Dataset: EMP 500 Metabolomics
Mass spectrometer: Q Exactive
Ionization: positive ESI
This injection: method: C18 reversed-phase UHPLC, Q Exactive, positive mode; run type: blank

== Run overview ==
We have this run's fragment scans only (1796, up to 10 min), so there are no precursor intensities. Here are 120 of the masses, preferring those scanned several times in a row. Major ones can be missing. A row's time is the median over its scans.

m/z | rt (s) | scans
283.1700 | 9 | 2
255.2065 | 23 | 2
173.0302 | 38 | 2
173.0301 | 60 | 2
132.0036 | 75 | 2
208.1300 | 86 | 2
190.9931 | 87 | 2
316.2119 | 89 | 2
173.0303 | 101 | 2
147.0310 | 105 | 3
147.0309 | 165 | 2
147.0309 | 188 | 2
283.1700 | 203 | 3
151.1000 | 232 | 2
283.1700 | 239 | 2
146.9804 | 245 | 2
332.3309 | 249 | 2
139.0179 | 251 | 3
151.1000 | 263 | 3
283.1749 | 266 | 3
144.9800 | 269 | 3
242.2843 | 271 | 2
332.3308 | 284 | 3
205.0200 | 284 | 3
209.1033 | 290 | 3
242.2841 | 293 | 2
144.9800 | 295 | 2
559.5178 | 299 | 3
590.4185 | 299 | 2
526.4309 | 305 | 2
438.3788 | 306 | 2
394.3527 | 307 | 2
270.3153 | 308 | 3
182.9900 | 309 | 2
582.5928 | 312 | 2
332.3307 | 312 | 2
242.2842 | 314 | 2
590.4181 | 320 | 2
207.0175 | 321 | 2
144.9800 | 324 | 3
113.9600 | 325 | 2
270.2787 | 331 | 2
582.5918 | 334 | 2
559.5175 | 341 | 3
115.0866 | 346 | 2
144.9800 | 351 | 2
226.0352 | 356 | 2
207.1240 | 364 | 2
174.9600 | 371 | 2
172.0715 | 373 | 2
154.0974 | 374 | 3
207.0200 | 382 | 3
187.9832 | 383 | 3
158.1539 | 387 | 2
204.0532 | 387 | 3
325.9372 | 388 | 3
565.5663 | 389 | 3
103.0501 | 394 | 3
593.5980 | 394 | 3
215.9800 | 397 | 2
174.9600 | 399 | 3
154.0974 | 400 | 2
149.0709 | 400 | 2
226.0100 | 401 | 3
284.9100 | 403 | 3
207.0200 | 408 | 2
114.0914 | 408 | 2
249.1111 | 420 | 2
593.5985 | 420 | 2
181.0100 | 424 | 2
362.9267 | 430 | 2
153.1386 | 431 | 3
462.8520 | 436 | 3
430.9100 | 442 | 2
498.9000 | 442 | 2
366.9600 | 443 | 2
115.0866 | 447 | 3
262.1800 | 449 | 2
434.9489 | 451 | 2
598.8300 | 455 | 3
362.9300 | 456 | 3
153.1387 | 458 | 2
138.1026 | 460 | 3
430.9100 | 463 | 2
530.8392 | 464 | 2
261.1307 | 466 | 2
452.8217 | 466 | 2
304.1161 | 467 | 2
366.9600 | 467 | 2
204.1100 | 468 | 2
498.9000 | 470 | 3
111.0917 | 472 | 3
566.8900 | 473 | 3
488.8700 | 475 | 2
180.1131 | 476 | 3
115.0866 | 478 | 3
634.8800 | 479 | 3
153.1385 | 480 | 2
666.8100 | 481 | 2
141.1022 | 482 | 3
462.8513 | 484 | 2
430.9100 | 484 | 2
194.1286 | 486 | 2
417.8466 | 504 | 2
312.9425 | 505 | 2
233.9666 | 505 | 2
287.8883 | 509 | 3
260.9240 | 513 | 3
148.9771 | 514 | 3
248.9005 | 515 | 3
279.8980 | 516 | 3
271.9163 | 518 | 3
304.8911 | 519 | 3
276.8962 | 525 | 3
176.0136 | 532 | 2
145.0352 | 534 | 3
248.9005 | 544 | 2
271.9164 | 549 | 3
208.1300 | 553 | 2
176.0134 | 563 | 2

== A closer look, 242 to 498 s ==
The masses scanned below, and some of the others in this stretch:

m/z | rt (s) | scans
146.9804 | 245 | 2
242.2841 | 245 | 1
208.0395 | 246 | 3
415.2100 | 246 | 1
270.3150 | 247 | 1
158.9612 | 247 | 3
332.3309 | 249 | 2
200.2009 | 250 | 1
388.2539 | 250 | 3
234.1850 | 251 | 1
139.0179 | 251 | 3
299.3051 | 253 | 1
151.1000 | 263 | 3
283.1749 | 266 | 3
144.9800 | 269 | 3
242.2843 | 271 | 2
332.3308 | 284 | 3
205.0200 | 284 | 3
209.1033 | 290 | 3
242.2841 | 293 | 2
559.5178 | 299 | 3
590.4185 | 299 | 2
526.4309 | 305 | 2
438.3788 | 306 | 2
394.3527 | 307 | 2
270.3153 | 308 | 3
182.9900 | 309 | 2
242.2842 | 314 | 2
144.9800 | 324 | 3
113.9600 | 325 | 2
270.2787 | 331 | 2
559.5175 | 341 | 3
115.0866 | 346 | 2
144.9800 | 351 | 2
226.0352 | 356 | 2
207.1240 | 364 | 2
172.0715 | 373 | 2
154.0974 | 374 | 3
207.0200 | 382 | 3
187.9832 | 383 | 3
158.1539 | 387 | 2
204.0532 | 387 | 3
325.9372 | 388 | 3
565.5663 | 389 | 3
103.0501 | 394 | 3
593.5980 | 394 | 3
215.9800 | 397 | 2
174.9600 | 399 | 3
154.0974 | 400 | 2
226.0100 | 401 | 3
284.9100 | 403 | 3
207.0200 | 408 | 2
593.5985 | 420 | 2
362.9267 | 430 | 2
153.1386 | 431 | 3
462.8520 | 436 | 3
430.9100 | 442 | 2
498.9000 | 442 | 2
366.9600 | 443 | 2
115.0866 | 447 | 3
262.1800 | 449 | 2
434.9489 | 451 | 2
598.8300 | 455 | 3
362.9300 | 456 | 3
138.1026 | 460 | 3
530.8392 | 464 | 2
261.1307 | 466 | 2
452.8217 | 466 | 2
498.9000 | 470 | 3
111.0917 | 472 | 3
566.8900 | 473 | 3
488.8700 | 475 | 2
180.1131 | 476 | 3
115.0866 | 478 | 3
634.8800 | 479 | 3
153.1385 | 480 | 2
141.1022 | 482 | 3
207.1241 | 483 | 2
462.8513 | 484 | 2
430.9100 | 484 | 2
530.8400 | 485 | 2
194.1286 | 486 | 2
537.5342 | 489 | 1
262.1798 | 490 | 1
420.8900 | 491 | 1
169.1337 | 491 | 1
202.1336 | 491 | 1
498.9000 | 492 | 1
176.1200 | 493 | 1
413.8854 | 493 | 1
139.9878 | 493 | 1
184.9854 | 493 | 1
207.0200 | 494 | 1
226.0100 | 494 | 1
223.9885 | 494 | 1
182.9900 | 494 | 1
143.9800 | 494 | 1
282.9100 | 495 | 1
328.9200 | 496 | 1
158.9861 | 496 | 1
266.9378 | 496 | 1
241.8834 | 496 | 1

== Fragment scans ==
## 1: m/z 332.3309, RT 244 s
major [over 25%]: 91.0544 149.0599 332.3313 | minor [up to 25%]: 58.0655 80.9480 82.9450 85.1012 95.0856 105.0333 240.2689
The ion is C23H42N+.

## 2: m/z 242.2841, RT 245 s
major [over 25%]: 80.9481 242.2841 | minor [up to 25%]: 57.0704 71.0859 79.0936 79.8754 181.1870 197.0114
The ion is C16H36N+.

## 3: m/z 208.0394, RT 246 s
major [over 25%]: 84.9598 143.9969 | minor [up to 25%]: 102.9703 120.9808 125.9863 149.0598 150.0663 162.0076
Reads as calcium adduct ion (CaC7H10N3O2+). Estimated probability 0.80.

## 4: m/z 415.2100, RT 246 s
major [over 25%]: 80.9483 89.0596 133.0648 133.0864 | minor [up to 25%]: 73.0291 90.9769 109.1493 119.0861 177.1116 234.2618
[M+H]+ of C24H30O6; a weak lead is Dimethyldibenzylidene sorbitol, Cc1ccc(C2OC3COC(c4ccc(C)c(C)c4)OC3C(C(O)CO)O2)cc1C or something close to it. Estimated probability 0.58.
Ranked candidates for C24H30O6 [M+H]+:
  Dimethyldibenzylidene sorbitol, Cc1ccc(C2OC3COC(c4ccc(C)c(C)c4)OC3C(C(O)CO)O2)cc1C, p=0.31
  CCc1ccc(C2OC3COC(c4ccc(CC)cc4)OC3C(C(O)CO)O2)cc1, p=0.08
  Cc1ccc(C2OC3COC(c4ccc(C)cc4C)OC3C(C(O)CO)O2)c(C)c1, p=0.06
  Cc1cc(C)cc(C2OC3COC(c4cc(C)cc(C)c4)OC3C(C(O)CO)O2)c1, p=0.05
  Cc1ccc(C2OCC(C(O)C(O)C3COC(c4ccc(C)c(C)c4)O3)O2)cc1C, p=0.04
  other, p=0.46
Peak assignments:
  133.0648 C9H9O+
  119.0861 C9H11+
  73.0291 C3H5O2+

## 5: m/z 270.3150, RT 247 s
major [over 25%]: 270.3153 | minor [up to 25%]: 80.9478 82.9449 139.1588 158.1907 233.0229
Best ion formula, uncertain: C18H40N+.

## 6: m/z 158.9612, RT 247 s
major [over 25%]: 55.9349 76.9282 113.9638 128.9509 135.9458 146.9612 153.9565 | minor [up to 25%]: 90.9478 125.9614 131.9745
Likely inorganic or metal-containing ion. Estimated probability 0.80.

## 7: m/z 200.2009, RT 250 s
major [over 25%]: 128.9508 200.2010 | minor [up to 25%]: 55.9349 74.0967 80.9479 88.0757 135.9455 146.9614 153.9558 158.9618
Likely formula C12H25NO ([M+H]+, ion C12H26NO+).

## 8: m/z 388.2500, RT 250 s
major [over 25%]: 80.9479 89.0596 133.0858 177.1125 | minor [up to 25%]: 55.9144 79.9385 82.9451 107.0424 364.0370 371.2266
Best ion formula, uncertain: C23H34NO4+. A better scan would help confirm this. Estimated probability 0.66.

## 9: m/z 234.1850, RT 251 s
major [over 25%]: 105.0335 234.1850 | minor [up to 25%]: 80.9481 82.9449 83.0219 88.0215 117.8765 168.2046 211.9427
The ion is C15H24NO+. Estimated probability 0.98. Class: Benzene and substituted derivatives. A better scan would help confirm this.
Peak assignments:
  234.1850 precursor
  105.0335 C7H5O+ (loss of C8H19N)

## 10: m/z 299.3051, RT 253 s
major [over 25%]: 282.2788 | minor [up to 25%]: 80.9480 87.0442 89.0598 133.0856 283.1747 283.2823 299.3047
Likely formula C18H38N2O ([M+H]+, ion C18H39N2O+). Estimated probability 0.84.
Ranked candidates for C18H38N2O [M+H]+:
  N-(2-aminoethyl)hexadecanamide, CCCCCCCCCCCCCCCC(=O)NCCN, p=0.27
  CCCCCCCCCCCCCCC(=O)NCCCN (in silico), p=0.08
  other, p=0.65
Peak assignments:
  299.3047 precursor
  282.2788 C18H36NO+ (loss of NH3)

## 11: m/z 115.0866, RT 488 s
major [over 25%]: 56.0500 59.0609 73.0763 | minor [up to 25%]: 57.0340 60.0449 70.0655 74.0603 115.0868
Likely formula C5H10N2O ([M+H]+, ion C5H11N2O+). Estimated probability 0.90.
Ranked candidates for C5H10N2O [M+H]+:
  N-(1-aminopropylidene)acetamide, CCC(N)=NC(C)=O, p=0.10
  N-ethanimidoyl-N-methylacetamide, CC(=N)N(C)C(C)=O, p=0.05
  other, p=0.85
Peak assignments:
  115.0868 precursor
  74.0603 C3H8NO+ (loss of C2H3N)
  73.0763 C3H9N2+ (loss of C2H2O)
  59.0609 C2H7N2+ (loss of C3H4O)
  56.0500 C3H6N+ (loss of C2H5NO)

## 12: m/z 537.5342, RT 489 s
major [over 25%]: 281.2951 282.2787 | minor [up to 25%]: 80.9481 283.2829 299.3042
[M+H]+ of C34H68N2O2; a weak lead is N-[2-(hexadecanoylamino)ethyl]hexadecanamide, CCCCCCCCCCCCCCCC(=O)NCCNC(=O)CCCCCCCCCCCCCCC or something close to it. Estimated probability 0.68.
Peak assignments:
  299.3042 C18H39N2O+
  282.2787 C18H36NO+
  281.2951 C18H37N2+

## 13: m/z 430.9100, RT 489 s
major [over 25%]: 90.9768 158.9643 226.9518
Likely salt cluster ion. Estimated probability 0.80.

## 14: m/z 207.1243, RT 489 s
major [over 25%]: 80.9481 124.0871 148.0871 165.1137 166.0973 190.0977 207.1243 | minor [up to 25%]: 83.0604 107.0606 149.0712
The ion is C10H15N4O+. Estimated probability 1.00.
Peak assignments:
  207.1243 precursor
  190.0977 C10H12N3O+ (loss of NH3)
  166.0973 C8H12N3O+ (loss of C2H3N)
  165.1137 C8H13N4+ (loss of C2H2O)
  149.0712 C8H9N2O+ (loss of C2H6N2)
  148.0871 C8H10N3+ (loss of C2H5NO)
  124.0871 C6H10N3+ (loss of C4H5NO)
  107.0606 C6H7N2+ (loss of C4H8N2O)
  83.0604 C4H7N2+ (loss of C6H8N2O)

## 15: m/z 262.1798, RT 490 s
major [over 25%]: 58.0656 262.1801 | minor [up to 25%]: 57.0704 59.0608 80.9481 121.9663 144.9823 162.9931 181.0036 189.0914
Likely formula C16H23NO2 ([M+H]+, ion C16H24NO2+). A better scan would help confirm this. Estimated probability 0.76.
Peak assignments:
  262.1801 precursor
  189.0914 C12H13O2+ (loss of C4H11N)
  58.0656 C3H8N+
  57.0704 C4H9+

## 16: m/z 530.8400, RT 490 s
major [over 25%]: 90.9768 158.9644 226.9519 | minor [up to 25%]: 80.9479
Reads as salt cluster ion (C5H9O12Cl2Na7K+). Estimated probability 0.85.

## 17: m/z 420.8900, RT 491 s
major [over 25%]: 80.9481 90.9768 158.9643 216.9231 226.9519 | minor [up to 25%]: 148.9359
Likely inorganic or metal-containing ion. Estimated probability 0.80.

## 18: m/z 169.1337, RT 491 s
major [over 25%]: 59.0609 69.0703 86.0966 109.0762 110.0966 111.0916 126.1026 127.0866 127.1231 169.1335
Likely formula C9H16N2O ([M+H]+, ion C9H17N2O+). Estimated probability 0.82.
Peak assignments:
  169.1335 precursor
  127.1231 C7H15N2+ (loss of C2H2O)
  127.0866 C6H11N2O+ (loss of C3H6)
  111.0916 C6H11N2+ (loss of C3H6O)
  110.0966 C7H12N+ (loss of C2H5NO)
  109.0762 C6H9N2+ (loss of C3H8O)
  86.0966 C5H12N+ (loss of C4H5NO)
  69.0703 C5H9+ (loss of C4H8N2O)
  59.0609 C2H7N2+ (loss of C7H10O)

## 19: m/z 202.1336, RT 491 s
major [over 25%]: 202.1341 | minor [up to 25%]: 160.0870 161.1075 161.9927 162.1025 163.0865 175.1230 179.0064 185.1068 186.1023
Best ion formula, uncertain: C12H16N3+. A better scan would help confirm this. Estimated probability 0.83.
Peak assignments:
  202.1341 precursor
  186.1023 C11H12N3+ (loss of CH4)
  185.1068 C12H13N2+ (loss of NH3)
  175.1230 C11H15N2+ (loss of HCN)
  162.1025 C9H12N3+ (loss of C3H4)
  161.1075 C10H13N2+ (loss of C2H3N)
  160.0870 C9H10N3+ (loss of C3H6)

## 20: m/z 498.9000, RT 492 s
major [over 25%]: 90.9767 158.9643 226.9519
Likely salt cluster ion. Estimated probability 0.96.

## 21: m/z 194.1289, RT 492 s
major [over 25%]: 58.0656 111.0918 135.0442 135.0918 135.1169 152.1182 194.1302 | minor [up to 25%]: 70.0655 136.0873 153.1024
Likely formula C10H15N3O ([M+H]+, ion C10H16N3O+). Estimated probability 0.85.
Peak assignments:
  194.1302 precursor
  153.1024 C8H13N2O+ (loss of C2H3N)
  152.1182 C8H14N3+ (loss of C2H2O)
  136.0873 C7H10N3+ (loss of C3H6O)
  135.0918 C8H11N2+ (loss of C2H5NO)
  111.0918 C6H11N2+ (loss of C4H5NO)
  70.0655 C4H8N+ (loss of C6H8N2O)
  58.0656 C3H8N+ (loss of C7H8N2O)

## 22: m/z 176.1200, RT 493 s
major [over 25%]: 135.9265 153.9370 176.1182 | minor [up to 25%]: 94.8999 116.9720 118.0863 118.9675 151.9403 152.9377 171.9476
Likely inorganic or metal-containing ion. Estimated probability 0.80.

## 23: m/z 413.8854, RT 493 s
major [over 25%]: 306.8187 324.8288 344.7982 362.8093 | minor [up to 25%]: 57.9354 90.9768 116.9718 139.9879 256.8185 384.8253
Likely inorganic or metal-containing ion. Estimated probability 0.65.

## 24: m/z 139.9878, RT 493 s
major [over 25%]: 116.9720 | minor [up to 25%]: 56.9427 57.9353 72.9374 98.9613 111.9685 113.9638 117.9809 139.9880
Likely inorganic or metal-containing ion. Estimated probability 0.80.

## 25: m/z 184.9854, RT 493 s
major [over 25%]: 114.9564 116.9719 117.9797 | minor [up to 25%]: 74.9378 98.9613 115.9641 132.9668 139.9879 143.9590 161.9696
Likely inorganic or metal-containing ion. Estimated probability 0.80.

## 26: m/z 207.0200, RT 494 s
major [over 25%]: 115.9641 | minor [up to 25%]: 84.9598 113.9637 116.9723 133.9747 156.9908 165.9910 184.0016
Likely inorganic or metal-containing ion. A better scan would help confirm this. Estimated probability 0.78.

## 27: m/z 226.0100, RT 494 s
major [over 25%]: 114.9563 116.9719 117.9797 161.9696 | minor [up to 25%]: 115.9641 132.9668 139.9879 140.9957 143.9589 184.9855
Likely inorganic or metal-containing ion. Estimated probability 0.80.

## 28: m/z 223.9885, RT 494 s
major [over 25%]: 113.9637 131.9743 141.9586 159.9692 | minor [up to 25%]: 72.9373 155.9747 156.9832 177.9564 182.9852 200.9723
Likely inorganic or metal-containing ion. Estimated probability 0.80.

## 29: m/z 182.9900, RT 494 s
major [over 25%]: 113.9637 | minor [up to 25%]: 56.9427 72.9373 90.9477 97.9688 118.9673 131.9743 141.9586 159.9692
Likely inorganic or metal-containing ion. Estimated probability 0.80.

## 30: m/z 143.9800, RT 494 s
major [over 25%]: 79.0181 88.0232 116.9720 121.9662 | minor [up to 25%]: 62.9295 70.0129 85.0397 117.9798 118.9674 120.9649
Likely inorganic or metal-containing ion. Estimated probability 0.80.

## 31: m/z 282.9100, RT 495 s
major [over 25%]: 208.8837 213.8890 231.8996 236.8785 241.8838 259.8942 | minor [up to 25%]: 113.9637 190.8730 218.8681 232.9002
Likely inorganic or metal-containing ion. Estimated probability 0.80.

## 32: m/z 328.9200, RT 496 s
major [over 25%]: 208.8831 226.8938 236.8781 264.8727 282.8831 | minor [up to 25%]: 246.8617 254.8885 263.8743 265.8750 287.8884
Likely inorganic or metal-containing ion. Estimated probability 0.80.

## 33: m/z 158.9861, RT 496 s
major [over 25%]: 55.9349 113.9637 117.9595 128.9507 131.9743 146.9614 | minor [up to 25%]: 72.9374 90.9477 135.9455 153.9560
Likely inorganic or metal-containing ion. Estimated probability 0.80.

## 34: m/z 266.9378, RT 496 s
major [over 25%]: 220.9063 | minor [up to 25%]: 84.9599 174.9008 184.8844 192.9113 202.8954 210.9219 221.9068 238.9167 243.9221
Likely inorganic or metal-containing ion. Estimated probability 0.80.

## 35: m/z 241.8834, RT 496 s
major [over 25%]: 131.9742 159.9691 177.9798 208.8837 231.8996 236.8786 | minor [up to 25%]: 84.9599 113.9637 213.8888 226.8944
Likely inorganic or metal-containing ion. Estimated probability 0.80.

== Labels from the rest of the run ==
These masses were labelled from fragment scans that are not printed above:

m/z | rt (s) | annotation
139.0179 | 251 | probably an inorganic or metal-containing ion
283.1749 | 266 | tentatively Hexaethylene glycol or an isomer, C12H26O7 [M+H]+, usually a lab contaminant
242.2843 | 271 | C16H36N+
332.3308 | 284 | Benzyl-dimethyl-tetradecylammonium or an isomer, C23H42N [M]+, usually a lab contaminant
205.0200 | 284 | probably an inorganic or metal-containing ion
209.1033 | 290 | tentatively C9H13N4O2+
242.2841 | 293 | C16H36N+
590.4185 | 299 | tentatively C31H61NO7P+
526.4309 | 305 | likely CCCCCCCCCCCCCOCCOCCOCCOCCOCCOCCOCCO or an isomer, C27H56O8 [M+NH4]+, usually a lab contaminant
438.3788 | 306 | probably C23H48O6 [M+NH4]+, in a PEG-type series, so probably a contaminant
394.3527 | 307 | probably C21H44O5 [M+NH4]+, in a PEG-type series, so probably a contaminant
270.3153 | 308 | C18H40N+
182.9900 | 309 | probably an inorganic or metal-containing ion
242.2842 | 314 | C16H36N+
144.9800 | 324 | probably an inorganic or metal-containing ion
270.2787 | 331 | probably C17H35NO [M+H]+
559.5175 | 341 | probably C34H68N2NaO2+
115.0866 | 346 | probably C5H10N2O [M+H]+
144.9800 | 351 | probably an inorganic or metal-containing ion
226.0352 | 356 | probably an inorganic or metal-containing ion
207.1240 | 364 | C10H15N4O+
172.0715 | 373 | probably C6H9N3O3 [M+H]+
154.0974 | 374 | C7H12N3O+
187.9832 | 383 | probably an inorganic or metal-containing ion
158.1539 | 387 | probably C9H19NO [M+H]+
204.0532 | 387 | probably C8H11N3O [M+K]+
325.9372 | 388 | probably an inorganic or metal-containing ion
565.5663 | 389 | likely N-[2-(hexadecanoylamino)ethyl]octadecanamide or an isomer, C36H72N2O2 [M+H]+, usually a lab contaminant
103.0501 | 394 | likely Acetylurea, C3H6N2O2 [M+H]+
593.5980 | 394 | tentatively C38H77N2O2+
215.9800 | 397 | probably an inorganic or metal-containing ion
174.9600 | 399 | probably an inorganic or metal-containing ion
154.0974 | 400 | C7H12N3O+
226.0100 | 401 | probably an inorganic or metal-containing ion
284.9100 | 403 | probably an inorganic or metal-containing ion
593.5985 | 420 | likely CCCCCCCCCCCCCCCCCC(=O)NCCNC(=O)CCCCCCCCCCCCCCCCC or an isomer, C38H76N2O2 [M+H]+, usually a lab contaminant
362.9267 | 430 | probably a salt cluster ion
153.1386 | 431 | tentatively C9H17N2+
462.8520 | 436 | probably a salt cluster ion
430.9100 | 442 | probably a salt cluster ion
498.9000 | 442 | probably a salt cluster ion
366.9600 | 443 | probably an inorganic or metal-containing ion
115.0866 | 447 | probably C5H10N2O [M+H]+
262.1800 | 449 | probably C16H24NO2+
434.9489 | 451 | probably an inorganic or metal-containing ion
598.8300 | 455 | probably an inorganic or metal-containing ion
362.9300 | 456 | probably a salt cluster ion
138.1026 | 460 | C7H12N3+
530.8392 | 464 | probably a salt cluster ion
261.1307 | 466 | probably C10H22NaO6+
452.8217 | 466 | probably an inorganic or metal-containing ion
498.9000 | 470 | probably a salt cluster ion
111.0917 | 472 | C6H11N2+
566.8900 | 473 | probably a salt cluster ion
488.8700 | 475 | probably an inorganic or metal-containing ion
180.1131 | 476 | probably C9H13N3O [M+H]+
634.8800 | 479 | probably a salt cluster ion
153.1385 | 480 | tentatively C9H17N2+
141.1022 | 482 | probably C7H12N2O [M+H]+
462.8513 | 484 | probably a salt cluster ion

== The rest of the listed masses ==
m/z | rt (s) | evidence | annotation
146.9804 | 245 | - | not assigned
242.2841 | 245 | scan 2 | probably C16H36N+
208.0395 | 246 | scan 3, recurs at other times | probably a calcium adduct ion (perhaps background, or a peak's tail)
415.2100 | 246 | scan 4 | tentatively Dimethyldibenzylidene sorbitol or an isomer, C24H30O6 [M+H]+
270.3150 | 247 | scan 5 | tentatively C18H40N+
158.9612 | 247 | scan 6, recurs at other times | probably an inorganic or metal-containing ion (perhaps background, or a peak's tail)
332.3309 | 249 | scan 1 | probably C23H42N+
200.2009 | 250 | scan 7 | probably C12H25NO [M+H]+
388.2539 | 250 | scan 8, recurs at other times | tentatively C23H34NO4+ (perhaps background, or a peak's tail)
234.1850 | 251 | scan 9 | probably C15H24NO+
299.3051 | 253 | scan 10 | probably C18H38N2O [M+H]+
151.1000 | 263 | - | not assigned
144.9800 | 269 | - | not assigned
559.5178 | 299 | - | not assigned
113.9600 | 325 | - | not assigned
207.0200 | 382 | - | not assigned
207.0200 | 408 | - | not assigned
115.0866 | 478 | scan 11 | probably C5H10N2O [M+H]+
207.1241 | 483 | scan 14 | C10H15N4O+
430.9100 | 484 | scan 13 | probably a salt cluster ion
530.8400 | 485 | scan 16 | probably a salt cluster ion
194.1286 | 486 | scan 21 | probably C10H15N3O [M+H]+
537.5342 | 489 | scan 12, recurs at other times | tentatively N-[2-(hexadecanoylamino)ethyl]hexadecanamide or an isomer, C34H68N2O2 [M+H]+, usually a lab contaminant (perhaps background, or a peak's tail)
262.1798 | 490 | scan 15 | probably C16H23NO2 [M+H]+
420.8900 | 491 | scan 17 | probably an inorganic or metal-containing ion
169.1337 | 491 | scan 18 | probably C9H16N2O [M+H]+
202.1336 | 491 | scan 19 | tentatively C12H16N3+
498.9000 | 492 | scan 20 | probably a salt cluster ion
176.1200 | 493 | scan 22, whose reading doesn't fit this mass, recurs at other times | not assigned (perhaps background, or a peak's tail)
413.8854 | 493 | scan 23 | probably an inorganic or metal-containing ion
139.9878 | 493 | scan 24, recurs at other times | probably an inorganic or metal-containing ion (perhaps background, or a peak's tail)
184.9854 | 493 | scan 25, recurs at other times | probably an inorganic or metal-containing ion (perhaps background, or a peak's tail)
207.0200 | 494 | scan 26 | probably an inorganic or metal-containing ion
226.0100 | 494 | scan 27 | probably an inorganic or metal-containing ion
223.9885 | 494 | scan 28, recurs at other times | probably an inorganic or metal-containing ion (perhaps background, or a peak's tail)
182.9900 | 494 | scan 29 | probably an inorganic or metal-containing ion
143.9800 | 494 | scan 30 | probably an inorganic or metal-containing ion
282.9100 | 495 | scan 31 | probably an inorganic or metal-containing ion
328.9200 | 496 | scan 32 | probably an inorganic or metal-containing ion
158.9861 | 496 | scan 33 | probably an inorganic or metal-containing ion
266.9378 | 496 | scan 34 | probably an inorganic or metal-containing ion
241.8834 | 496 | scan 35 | probably an inorganic or metal-containing ion